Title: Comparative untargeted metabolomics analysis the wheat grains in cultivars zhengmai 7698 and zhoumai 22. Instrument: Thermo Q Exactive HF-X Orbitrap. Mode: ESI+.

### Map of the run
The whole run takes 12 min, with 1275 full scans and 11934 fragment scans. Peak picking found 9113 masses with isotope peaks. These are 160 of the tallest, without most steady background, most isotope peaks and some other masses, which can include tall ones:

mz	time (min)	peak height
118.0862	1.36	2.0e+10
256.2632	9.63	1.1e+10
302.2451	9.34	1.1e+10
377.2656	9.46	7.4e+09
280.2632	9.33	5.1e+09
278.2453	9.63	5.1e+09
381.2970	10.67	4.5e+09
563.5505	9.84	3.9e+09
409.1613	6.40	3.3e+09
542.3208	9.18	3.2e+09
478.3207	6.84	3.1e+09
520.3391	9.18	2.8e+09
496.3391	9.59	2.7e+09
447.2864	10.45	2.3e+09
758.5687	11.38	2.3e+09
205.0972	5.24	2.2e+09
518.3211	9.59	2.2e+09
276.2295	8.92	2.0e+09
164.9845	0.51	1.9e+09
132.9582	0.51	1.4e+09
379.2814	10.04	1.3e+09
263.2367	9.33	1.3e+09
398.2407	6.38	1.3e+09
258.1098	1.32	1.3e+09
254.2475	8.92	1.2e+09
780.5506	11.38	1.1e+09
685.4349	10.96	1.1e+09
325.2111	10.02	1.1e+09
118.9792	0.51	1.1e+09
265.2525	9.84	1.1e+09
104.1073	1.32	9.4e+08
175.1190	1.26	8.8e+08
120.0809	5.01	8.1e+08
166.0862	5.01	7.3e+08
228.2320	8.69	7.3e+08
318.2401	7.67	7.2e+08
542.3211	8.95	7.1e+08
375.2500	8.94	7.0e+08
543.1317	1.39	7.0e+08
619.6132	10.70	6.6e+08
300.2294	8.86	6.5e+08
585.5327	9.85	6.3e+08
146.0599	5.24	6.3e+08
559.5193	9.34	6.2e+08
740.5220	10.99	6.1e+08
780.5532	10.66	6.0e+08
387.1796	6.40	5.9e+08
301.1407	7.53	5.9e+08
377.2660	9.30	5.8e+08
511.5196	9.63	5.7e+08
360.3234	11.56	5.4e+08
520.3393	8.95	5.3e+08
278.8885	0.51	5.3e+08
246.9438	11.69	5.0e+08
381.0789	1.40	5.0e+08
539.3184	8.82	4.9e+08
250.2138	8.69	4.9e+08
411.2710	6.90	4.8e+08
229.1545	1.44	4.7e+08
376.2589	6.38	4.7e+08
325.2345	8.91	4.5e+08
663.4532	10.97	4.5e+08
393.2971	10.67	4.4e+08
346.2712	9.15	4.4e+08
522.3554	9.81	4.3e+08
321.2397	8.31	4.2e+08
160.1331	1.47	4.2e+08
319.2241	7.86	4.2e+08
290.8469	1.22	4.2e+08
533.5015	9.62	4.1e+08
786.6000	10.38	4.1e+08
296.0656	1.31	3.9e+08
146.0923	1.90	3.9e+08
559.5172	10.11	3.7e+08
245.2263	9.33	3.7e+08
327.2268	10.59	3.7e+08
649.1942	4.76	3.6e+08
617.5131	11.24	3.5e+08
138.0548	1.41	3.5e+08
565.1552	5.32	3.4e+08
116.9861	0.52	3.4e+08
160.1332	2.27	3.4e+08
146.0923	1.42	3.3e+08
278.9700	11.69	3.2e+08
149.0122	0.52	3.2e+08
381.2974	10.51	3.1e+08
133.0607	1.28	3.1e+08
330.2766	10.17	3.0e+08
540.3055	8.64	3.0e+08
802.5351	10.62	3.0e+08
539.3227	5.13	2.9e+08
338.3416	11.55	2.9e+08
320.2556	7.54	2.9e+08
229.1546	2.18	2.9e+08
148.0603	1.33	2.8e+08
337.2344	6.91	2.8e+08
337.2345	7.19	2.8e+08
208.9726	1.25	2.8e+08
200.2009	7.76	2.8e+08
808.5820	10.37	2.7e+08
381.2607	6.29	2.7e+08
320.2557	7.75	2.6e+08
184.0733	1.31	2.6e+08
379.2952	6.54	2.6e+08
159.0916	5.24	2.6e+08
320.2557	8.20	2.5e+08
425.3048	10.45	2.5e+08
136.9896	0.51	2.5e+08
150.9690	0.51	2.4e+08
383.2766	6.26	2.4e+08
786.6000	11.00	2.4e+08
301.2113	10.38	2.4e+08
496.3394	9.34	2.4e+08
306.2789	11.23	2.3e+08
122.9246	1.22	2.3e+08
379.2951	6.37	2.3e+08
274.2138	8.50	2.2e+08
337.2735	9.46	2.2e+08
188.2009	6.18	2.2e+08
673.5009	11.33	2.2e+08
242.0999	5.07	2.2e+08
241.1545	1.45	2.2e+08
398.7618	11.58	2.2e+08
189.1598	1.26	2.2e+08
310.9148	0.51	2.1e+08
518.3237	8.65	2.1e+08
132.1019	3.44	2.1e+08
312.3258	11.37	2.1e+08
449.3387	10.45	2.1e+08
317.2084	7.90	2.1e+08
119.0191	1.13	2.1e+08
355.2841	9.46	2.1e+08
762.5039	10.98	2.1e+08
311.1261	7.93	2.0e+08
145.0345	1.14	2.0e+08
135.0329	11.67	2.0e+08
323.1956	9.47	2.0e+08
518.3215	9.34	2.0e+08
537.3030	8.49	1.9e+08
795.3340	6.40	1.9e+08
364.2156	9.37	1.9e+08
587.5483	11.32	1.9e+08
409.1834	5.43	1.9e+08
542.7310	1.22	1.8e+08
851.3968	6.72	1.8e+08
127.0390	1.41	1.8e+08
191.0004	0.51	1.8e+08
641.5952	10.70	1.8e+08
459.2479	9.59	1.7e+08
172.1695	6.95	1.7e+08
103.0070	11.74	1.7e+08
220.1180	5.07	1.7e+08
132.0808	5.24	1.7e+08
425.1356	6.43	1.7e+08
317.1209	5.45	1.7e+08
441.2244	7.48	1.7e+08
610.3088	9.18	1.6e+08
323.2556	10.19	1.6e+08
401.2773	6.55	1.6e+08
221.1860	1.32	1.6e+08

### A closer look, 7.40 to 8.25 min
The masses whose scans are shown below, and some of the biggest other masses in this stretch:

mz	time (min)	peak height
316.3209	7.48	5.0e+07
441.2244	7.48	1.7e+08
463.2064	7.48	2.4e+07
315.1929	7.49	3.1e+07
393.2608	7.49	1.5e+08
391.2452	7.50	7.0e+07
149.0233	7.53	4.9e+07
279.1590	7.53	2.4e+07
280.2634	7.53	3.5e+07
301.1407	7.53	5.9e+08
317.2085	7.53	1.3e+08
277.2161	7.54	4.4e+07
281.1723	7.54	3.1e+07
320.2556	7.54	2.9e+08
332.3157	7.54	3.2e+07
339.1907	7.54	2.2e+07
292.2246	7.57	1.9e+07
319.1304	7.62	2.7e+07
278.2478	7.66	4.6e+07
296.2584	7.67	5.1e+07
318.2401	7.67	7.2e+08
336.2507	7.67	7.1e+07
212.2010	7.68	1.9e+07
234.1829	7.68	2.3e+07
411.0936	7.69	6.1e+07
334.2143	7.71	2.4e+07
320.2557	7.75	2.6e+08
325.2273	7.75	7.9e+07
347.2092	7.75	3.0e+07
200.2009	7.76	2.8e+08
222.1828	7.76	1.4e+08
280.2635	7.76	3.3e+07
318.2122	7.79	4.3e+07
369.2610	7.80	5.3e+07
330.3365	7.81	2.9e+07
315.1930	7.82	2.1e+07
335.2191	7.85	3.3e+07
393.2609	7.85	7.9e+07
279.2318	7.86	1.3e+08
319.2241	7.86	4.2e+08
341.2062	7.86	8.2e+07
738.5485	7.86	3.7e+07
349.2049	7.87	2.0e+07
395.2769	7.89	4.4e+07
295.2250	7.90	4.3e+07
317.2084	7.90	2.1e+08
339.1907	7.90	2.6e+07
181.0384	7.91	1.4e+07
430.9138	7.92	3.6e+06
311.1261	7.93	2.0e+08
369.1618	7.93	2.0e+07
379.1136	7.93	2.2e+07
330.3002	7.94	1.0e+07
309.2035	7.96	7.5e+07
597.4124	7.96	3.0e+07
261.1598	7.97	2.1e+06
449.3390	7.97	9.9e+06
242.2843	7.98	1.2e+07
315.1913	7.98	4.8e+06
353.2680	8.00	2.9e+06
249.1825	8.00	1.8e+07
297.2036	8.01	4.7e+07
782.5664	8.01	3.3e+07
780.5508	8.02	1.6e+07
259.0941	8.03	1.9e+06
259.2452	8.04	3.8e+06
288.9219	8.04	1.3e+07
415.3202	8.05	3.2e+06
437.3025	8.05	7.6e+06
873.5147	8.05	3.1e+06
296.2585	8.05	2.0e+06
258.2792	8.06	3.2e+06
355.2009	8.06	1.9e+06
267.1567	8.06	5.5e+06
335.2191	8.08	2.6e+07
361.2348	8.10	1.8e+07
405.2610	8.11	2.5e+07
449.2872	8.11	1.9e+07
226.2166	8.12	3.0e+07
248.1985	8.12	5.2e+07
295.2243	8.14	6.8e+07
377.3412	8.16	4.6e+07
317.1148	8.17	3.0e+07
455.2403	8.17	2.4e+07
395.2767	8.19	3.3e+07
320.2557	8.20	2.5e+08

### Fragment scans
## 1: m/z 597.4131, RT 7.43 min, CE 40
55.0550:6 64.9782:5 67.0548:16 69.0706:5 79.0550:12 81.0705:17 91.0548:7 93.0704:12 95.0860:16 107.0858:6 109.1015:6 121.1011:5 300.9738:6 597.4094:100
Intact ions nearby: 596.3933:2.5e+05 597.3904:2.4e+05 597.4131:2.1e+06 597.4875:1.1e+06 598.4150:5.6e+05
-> Small ions: 121.1011 C9H13+, 109.1015 C8H13+, 107.0858 C8H11+, 95.0860 C7H11+, 93.0704 C7H9+, 91.0548 C7H7+, 81.0705 C6H9+, 79.0550 C6H7+, 69.0706 C5H9+, 67.0548 C5H7+, 55.0550 C4H7+. Possible markers: 91.0548 (benzyl or tropylium). Candidate ion formulas, none certain: C37H57O6+ 0.25; C35H58NaO6+ 0.09.

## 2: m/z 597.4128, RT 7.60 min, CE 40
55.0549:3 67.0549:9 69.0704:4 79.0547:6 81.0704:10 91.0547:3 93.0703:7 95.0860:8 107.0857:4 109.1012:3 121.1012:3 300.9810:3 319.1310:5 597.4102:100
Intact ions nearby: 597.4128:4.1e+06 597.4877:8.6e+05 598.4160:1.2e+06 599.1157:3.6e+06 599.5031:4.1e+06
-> Small ions: 121.1012 C9H13+, 109.1012 C8H13+, 107.0857 C8H11+, 95.0860 C7H11+, 93.0703 C7H9+, 91.0547 C7H7+, 81.0704 C6H9+, 79.0547 C6H7+, 69.0704 C5H9+, 67.0549 C5H7+, 55.0549 C4H7+. Possible markers: 91.0547 (benzyl or tropylium). Candidate ion formulas, none certain: C32H57N2O8+ 0.10.

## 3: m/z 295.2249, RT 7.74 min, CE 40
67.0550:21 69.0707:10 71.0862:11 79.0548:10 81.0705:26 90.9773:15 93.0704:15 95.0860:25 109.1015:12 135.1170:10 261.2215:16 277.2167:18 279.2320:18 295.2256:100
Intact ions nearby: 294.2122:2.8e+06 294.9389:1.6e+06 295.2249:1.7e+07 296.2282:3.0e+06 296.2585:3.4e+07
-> Small ions: 95.0860 C7H11+, 93.0704 C7H9+, 81.0705 C6H9+, 79.0548 C6H7+, 71.0862 C5H11+, 69.0707 C5H9+, 67.0550 C5H7+.

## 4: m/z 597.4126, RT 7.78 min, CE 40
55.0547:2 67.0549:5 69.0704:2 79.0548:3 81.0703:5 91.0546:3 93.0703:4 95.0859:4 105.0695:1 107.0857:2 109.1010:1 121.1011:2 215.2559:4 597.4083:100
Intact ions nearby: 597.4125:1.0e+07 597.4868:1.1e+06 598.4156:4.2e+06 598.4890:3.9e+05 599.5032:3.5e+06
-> Small ions: 121.1011 C9H13+, 109.1010 C8H13+, 107.0857 C8H11+, 95.0859 C7H11+, 93.0703 C7H9+, 91.0546 C7H7+, 81.0703 C6H9+, 79.0548 C6H7+, 69.0704 C5H9+, 67.0549 C5H7+, 55.0547 C4H7+. Possible markers: 91.0546 (benzyl or tropylium).

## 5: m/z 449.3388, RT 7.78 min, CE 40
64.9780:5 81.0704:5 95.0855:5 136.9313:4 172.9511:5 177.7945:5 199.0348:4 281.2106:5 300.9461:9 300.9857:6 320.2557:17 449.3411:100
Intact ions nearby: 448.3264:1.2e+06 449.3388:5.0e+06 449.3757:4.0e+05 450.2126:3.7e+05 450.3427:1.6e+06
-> Composition C29H46NaO2+; not identified further. This ion alone may not settle the call.

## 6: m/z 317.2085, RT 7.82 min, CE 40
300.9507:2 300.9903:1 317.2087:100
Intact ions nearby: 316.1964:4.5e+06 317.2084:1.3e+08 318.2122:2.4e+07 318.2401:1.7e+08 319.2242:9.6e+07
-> Composition C18H30NaO3+; not identified further. This ion alone may not settle the call.

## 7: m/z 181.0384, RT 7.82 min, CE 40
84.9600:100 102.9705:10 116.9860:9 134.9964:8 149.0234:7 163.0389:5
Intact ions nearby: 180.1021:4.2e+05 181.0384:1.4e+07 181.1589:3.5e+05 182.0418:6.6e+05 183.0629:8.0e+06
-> Likely inorganic or metal-containing ion.

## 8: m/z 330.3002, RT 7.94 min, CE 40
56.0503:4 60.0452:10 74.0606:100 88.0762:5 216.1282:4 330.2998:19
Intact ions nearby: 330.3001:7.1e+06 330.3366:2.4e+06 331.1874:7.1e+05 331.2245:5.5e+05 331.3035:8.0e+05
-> Composition C19H40NO3+; not identified further.
Fragment ions:
56.0503 C3H6N+
60.0452 C2H6NO+
74.0606 C3H8NO+
88.0762 C4H10NO+
330.2998 C19H40NO3+ precursor

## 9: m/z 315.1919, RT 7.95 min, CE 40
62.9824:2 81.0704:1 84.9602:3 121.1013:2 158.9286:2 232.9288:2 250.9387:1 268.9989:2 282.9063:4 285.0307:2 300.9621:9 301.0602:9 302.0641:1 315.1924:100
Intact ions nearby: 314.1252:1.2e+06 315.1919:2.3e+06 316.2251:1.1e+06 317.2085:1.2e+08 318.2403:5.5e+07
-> Small ions: 121.1013 C9H13+, 81.0704 C6H9+.

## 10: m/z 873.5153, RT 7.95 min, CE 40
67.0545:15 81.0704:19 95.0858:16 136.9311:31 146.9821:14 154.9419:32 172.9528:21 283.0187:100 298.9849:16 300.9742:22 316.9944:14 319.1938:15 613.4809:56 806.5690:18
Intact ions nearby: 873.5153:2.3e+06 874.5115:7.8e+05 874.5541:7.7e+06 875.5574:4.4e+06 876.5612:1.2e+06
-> Small ions: 95.0858 C7H11+, 81.0704 C6H9+, 67.0545 C5H7+.

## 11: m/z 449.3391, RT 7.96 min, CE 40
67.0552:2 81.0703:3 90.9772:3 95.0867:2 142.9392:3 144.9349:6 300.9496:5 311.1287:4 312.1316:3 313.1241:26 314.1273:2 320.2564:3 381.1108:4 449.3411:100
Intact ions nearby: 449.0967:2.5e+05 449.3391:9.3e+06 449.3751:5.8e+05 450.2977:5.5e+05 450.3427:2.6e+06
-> Composition C29H46NaO2+; not identified further. This ion alone may not settle the call.

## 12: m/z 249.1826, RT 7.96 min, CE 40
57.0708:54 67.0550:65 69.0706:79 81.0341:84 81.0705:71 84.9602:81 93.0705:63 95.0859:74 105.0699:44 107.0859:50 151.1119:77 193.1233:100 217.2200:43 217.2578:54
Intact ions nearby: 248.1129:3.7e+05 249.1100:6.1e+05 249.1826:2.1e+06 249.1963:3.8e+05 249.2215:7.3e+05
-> Composition C16H25O2+; not identified further.
Fragment ions:
57.0708 C4H9+
67.0550 C5H7+
69.0706 C5H9+
81.0341 C5H5O+
81.0705 C6H9+
93.0705 C7H9+
95.0859 C7H11+
105.0699 C8H9+
107.0859 C8H11+
151.1119 C10H15O+
193.1233 C12H17O2+

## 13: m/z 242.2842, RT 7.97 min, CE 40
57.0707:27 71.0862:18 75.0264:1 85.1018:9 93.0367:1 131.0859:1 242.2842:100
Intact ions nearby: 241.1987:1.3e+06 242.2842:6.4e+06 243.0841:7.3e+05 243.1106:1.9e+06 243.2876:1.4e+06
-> Composition C16H36N+; not identified further.
Fragment ions:
57.0707 C4H9+
71.0862 C5H11+
85.1018 C6H13+
242.2842 C16H36N+ precursor

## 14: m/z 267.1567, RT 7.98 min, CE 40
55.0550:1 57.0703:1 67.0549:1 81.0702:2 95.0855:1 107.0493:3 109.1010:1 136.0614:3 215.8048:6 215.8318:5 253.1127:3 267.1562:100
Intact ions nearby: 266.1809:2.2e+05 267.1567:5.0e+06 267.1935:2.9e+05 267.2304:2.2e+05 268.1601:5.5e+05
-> Small ions: 109.1010 C8H13+, 95.0855 C7H11+, 81.0702 C6H9+, 67.0549 C5H7+, 57.0703 C4H9+, 55.0550 C4H7+.

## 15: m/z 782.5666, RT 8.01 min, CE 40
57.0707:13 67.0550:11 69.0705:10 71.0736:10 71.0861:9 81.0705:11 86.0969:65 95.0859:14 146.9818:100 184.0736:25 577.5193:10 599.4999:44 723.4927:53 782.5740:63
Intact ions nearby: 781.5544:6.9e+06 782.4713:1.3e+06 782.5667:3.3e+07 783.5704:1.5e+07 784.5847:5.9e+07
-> Best ion formula, uncertain: C42H82NNaO8P+. Likely class: Glycerophospholipids.
Fragment ions:
57.0707 C4H9+
67.0550 C5H7+
69.0705 C5H9+
71.0861 C5H11+
81.0705 C6H9+
86.0969 C5H12N+
95.0859 C7H11+
146.9818 C2H5NaO4P+
723.4927 C39H73NaO8P+
782.5740 C42H82NNaO8P+ precursor

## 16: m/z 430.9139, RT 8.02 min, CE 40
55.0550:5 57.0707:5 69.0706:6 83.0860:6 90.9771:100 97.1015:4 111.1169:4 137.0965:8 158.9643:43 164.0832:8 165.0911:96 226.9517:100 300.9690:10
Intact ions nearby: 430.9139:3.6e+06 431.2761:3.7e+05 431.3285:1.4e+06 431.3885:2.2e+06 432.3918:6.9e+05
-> Likely salt cluster ion. The spectrum may be mixed.

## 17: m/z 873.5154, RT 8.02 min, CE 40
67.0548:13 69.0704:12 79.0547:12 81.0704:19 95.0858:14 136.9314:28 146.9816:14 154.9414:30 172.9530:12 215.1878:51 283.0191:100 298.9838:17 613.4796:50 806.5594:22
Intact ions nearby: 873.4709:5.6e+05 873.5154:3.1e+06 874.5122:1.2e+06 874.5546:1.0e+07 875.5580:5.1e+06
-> Small ions: 95.0858 C7H11+, 81.0704 C6H9+, 79.0547 C6H7+, 69.0704 C5H9+, 67.0548 C5H7+.

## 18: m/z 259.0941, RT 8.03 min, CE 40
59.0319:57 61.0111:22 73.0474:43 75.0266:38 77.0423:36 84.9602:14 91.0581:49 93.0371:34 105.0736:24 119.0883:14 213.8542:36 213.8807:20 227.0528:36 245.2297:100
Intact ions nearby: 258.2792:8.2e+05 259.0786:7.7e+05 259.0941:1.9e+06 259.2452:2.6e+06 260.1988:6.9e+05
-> No confident match or formula. The spectrum may be mixed.

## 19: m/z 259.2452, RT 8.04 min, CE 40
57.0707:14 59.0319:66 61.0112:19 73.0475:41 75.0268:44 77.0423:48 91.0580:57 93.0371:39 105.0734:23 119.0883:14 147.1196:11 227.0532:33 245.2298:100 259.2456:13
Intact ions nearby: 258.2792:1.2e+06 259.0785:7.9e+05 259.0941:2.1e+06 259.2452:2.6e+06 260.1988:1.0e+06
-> Unknown. The spectrum may be mixed.

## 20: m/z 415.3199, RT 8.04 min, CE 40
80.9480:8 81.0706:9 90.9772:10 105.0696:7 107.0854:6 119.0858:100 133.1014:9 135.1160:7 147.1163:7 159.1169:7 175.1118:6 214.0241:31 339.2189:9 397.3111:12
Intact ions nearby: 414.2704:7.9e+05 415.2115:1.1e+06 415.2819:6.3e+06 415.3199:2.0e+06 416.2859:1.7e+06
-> Composition C27H43O3+; not identified further.
Fragment ions:
81.0706 C6H9+
105.0696 C8H9+
107.0854 C8H11+
119.0858 C9H11+
133.1014 C10H13+
147.1163 C11H15+
159.1169 C12H15+
175.1118 C12H15O+
397.3111 C27H41O2+

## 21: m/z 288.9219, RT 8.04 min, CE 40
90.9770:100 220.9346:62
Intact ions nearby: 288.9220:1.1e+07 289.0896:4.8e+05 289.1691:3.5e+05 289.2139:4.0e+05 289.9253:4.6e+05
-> Likely inorganic or metal-containing ion.

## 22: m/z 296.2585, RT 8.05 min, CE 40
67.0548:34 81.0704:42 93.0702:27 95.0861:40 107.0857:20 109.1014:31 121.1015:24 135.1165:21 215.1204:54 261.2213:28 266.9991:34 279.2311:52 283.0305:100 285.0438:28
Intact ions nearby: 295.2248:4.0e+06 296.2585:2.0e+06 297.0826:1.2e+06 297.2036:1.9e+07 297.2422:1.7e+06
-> Best ion formula, uncertain: C18H34NO2+. This scan alone may not settle the call. The spectrum may be mixed.
Fragment ions:
67.0548 C5H7+
81.0704 C6H9+
93.0702 C7H9+
95.0861 C7H11+
107.0857 C8H11+
109.1014 C8H13+
121.1015 C9H13+
135.1165 C10H15+
261.2213 C18H29O+

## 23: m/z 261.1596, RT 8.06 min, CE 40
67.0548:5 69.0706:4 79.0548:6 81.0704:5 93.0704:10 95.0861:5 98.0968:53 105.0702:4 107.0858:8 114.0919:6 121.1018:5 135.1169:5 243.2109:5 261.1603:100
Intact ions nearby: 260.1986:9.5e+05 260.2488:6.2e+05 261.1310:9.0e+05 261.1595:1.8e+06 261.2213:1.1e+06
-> C15H21N2O2+; most likely C15H20N2O2 as [M+H]+. No structure assigned. The spectrum may be mixed.
Fragment ions:
67.0548 C5H7+
69.0706 C5H9+
79.0548 C6H7+
81.0704 C6H9+
93.0704 C7H9+
95.0861 C7H11+
98.0968 C6H12N+
105.0702 C8H9+
107.0858 C8H11+
114.0919 C6H12NO+
121.1018 C9H13+
135.1169 C10H15+
261.1603 C15H21N2O2+ precursor

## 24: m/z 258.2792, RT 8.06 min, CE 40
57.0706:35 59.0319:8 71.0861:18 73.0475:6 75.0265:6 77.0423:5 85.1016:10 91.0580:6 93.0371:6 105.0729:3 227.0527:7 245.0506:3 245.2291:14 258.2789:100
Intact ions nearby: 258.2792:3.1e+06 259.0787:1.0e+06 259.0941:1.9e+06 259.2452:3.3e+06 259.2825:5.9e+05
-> Composition C16H36NO+; not identified further.
Fragment ions:
57.0706 C4H9+
71.0861 C5H11+
85.1016 C6H13+
258.2789 C16H36NO+ precursor

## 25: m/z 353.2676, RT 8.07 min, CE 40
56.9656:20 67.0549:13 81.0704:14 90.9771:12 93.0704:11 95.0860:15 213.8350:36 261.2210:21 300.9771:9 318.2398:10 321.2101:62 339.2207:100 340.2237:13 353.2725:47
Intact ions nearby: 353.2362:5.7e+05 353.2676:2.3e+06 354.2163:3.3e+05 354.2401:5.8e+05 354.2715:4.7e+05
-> Best ion formula, uncertain: C21H37O4+. Some main peaks are unassigned, so the spectrum may be mixed.

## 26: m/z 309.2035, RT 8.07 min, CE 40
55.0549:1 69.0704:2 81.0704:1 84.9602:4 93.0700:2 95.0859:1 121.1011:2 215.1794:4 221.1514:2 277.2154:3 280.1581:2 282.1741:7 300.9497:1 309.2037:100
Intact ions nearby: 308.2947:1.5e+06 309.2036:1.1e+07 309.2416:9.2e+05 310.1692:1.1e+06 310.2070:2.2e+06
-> C16H30NaO4+; most likely C16H30O4 as [M+Na]+. No structure assigned.
Fragment ions:
55.0549 C4H7+
69.0704 C5H9+
81.0704 C6H9+
93.0700 C7H9+
95.0859 C7H11+
121.1011 C9H13+
215.1794 C16H23+
221.1514 C12H22NaO2+
309.2037 C16H30NaO4+ precursor

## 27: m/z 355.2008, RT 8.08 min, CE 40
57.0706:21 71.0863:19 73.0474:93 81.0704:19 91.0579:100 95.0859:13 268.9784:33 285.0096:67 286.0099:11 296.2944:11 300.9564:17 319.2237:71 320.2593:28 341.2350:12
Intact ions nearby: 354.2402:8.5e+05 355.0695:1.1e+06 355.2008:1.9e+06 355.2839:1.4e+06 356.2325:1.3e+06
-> Small ions: 95.0859 C7H11+, 81.0704 C6H9+, 71.0863 C5H11+, 57.0706 C4H9+. The spectrum may be mixed.

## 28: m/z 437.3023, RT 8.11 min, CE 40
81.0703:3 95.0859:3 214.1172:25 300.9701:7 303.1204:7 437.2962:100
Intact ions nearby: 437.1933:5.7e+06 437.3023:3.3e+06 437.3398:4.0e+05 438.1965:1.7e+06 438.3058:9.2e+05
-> Composition C27H42NaO3+; not identified further. This ion alone may not settle the call. The spectrum may be mixed.

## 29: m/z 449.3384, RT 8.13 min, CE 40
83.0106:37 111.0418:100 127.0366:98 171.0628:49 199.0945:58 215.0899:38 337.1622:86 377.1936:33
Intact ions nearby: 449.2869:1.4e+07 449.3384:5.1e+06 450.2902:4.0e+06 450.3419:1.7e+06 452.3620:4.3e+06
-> Composition C29H46NaO2+; not identified further. This ion alone may not settle the call. The spectrum may be mixed.

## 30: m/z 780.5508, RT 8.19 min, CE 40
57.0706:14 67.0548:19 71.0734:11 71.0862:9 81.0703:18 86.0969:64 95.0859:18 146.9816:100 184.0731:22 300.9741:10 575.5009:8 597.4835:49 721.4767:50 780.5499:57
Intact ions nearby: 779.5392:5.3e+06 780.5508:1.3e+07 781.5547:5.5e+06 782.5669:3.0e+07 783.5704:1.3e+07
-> C42H80NNaO8P+; most likely C42H80NO8P as [M+Na]+. No structure assigned. Likely class: Glycerophospholipids.
Fragment ions:
57.0706 C4H9+
67.0548 C5H7+
71.0862 C5H11+
81.0703 C6H9+
86.0969 C5H12N+
95.0859 C7H11+
146.9816 C2H5NaO4P+
575.5009 C35H68NaO4+
780.5499 C42H80NNaO8P+ precursor

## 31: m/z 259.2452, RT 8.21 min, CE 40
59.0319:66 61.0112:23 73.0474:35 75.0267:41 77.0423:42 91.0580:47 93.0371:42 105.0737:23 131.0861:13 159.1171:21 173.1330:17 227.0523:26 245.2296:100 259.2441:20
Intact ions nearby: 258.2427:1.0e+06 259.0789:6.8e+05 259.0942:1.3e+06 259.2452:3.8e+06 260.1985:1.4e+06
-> Unknown.

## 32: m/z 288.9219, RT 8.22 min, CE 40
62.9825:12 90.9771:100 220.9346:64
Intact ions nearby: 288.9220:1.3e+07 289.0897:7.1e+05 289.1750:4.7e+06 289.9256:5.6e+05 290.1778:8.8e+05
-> Likely inorganic or metal-containing ion.

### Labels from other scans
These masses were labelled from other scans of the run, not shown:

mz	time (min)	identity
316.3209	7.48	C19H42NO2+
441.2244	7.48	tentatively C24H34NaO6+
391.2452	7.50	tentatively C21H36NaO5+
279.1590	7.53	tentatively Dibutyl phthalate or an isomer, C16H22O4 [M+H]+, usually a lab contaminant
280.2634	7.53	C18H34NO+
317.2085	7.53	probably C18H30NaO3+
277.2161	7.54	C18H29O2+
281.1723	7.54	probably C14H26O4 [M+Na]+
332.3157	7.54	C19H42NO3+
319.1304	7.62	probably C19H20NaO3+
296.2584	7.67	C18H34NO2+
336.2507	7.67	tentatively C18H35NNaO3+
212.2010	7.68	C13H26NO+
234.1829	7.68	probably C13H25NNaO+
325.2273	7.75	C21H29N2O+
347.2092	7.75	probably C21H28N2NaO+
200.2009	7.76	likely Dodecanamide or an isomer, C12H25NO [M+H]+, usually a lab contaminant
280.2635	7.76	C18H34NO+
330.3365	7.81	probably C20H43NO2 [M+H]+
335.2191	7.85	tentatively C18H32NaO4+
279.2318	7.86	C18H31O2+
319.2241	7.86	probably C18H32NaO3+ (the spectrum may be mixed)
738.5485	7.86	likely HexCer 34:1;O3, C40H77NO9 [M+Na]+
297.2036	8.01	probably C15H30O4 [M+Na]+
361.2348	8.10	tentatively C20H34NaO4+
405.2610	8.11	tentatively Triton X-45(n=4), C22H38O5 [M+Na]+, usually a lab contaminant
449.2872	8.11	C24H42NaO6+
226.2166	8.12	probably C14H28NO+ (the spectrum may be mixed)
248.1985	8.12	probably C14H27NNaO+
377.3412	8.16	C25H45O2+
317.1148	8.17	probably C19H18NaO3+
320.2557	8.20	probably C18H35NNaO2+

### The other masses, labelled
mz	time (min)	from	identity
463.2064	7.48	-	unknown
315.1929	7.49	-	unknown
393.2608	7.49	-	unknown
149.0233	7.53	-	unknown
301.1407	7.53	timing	probably [M+Na]+ of the molecule that gives 279.1590 (tentatively Dibutyl phthalate or an isomer), usually a lab contaminant
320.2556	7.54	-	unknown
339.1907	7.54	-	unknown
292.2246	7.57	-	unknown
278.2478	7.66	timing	probably [M+H-H2O]+ of the molecule that gives 296.2584 (C18H33NO2)
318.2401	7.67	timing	probably [M+Na]+ of the molecule that gives 296.2584 (C18H33NO2)
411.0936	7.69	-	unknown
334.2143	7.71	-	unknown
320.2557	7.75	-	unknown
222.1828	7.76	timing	probably [M+Na]+ of the molecule that gives 200.2009 (likely Dodecanamide or an isomer), usually a lab contaminant
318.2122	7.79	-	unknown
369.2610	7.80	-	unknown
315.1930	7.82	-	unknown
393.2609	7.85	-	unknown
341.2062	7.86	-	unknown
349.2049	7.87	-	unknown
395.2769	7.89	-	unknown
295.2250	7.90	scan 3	unknown
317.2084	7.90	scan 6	probably C18H30NaO3+
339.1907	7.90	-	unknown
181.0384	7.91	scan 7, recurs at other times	probably an inorganic or metal-containing ion (perhaps background, or a peak's tail)
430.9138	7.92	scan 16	probably a salt cluster ion
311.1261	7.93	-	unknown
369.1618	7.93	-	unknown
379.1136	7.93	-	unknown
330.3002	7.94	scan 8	C19H40NO3+
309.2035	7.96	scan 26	probably C16H30O4 [M+Na]+
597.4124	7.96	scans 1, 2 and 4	unknown
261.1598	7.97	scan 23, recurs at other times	probably C15H20N2O2 [M+H]+ (the spectrum may be mixed) (perhaps background, or a peak's tail)
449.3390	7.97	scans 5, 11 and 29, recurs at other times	probably C29H46NaO2+ (perhaps background, or a peak's tail)
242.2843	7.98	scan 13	C16H36N+
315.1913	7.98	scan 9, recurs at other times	unknown (perhaps background, or a peak's tail)
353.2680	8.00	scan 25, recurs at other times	tentatively C21H37O4+ (the spectrum may be mixed) (perhaps background, or a peak's tail)
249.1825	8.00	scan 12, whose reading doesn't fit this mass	unknown
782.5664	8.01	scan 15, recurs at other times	tentatively C42H82NNaO8P+ (perhaps background, or a peak's tail)
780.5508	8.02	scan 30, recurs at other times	probably C42H80NO8P [M+Na]+ (perhaps background, or a peak's tail)
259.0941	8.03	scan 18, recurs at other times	unknown (perhaps background, or a peak's tail)
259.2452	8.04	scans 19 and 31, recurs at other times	unknown (perhaps background, or a peak's tail)
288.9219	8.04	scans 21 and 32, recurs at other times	probably an inorganic or metal-containing ion (perhaps background, or a peak's tail)
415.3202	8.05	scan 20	C27H43O3+
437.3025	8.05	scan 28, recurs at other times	probably C27H42NaO3+ (the spectrum may be mixed) (perhaps background, or a peak's tail)
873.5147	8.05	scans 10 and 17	unknown
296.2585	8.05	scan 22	tentatively C18H34NO2+ (the spectrum may be mixed)
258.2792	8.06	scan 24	C16H36NO+
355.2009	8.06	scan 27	unknown
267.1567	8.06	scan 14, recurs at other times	unknown (perhaps background, or a peak's tail)
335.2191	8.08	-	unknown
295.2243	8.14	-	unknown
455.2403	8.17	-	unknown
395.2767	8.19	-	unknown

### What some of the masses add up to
- At 7.53 min, 2 masses probably come from one molecule, tentatively Dibutyl phthalate or an isomer (C16H22O4), usually a lab contaminant: 279.1590 [M+H]+ and 301.1407 [M+Na]+.
- At 7.67 min, 3 masses probably come from one molecule, C18H33NO2: 296.2584 [M+H]+, 318.2401 [M+Na]+ and 278.2478 [M+H-H2O]+.
- At 7.76 min, 2 masses probably come from one molecule, likely Dodecanamide or an isomer (C12H25NO), usually a lab contaminant: 200.2009 [M+H]+ and 222.1828 [M+Na]+.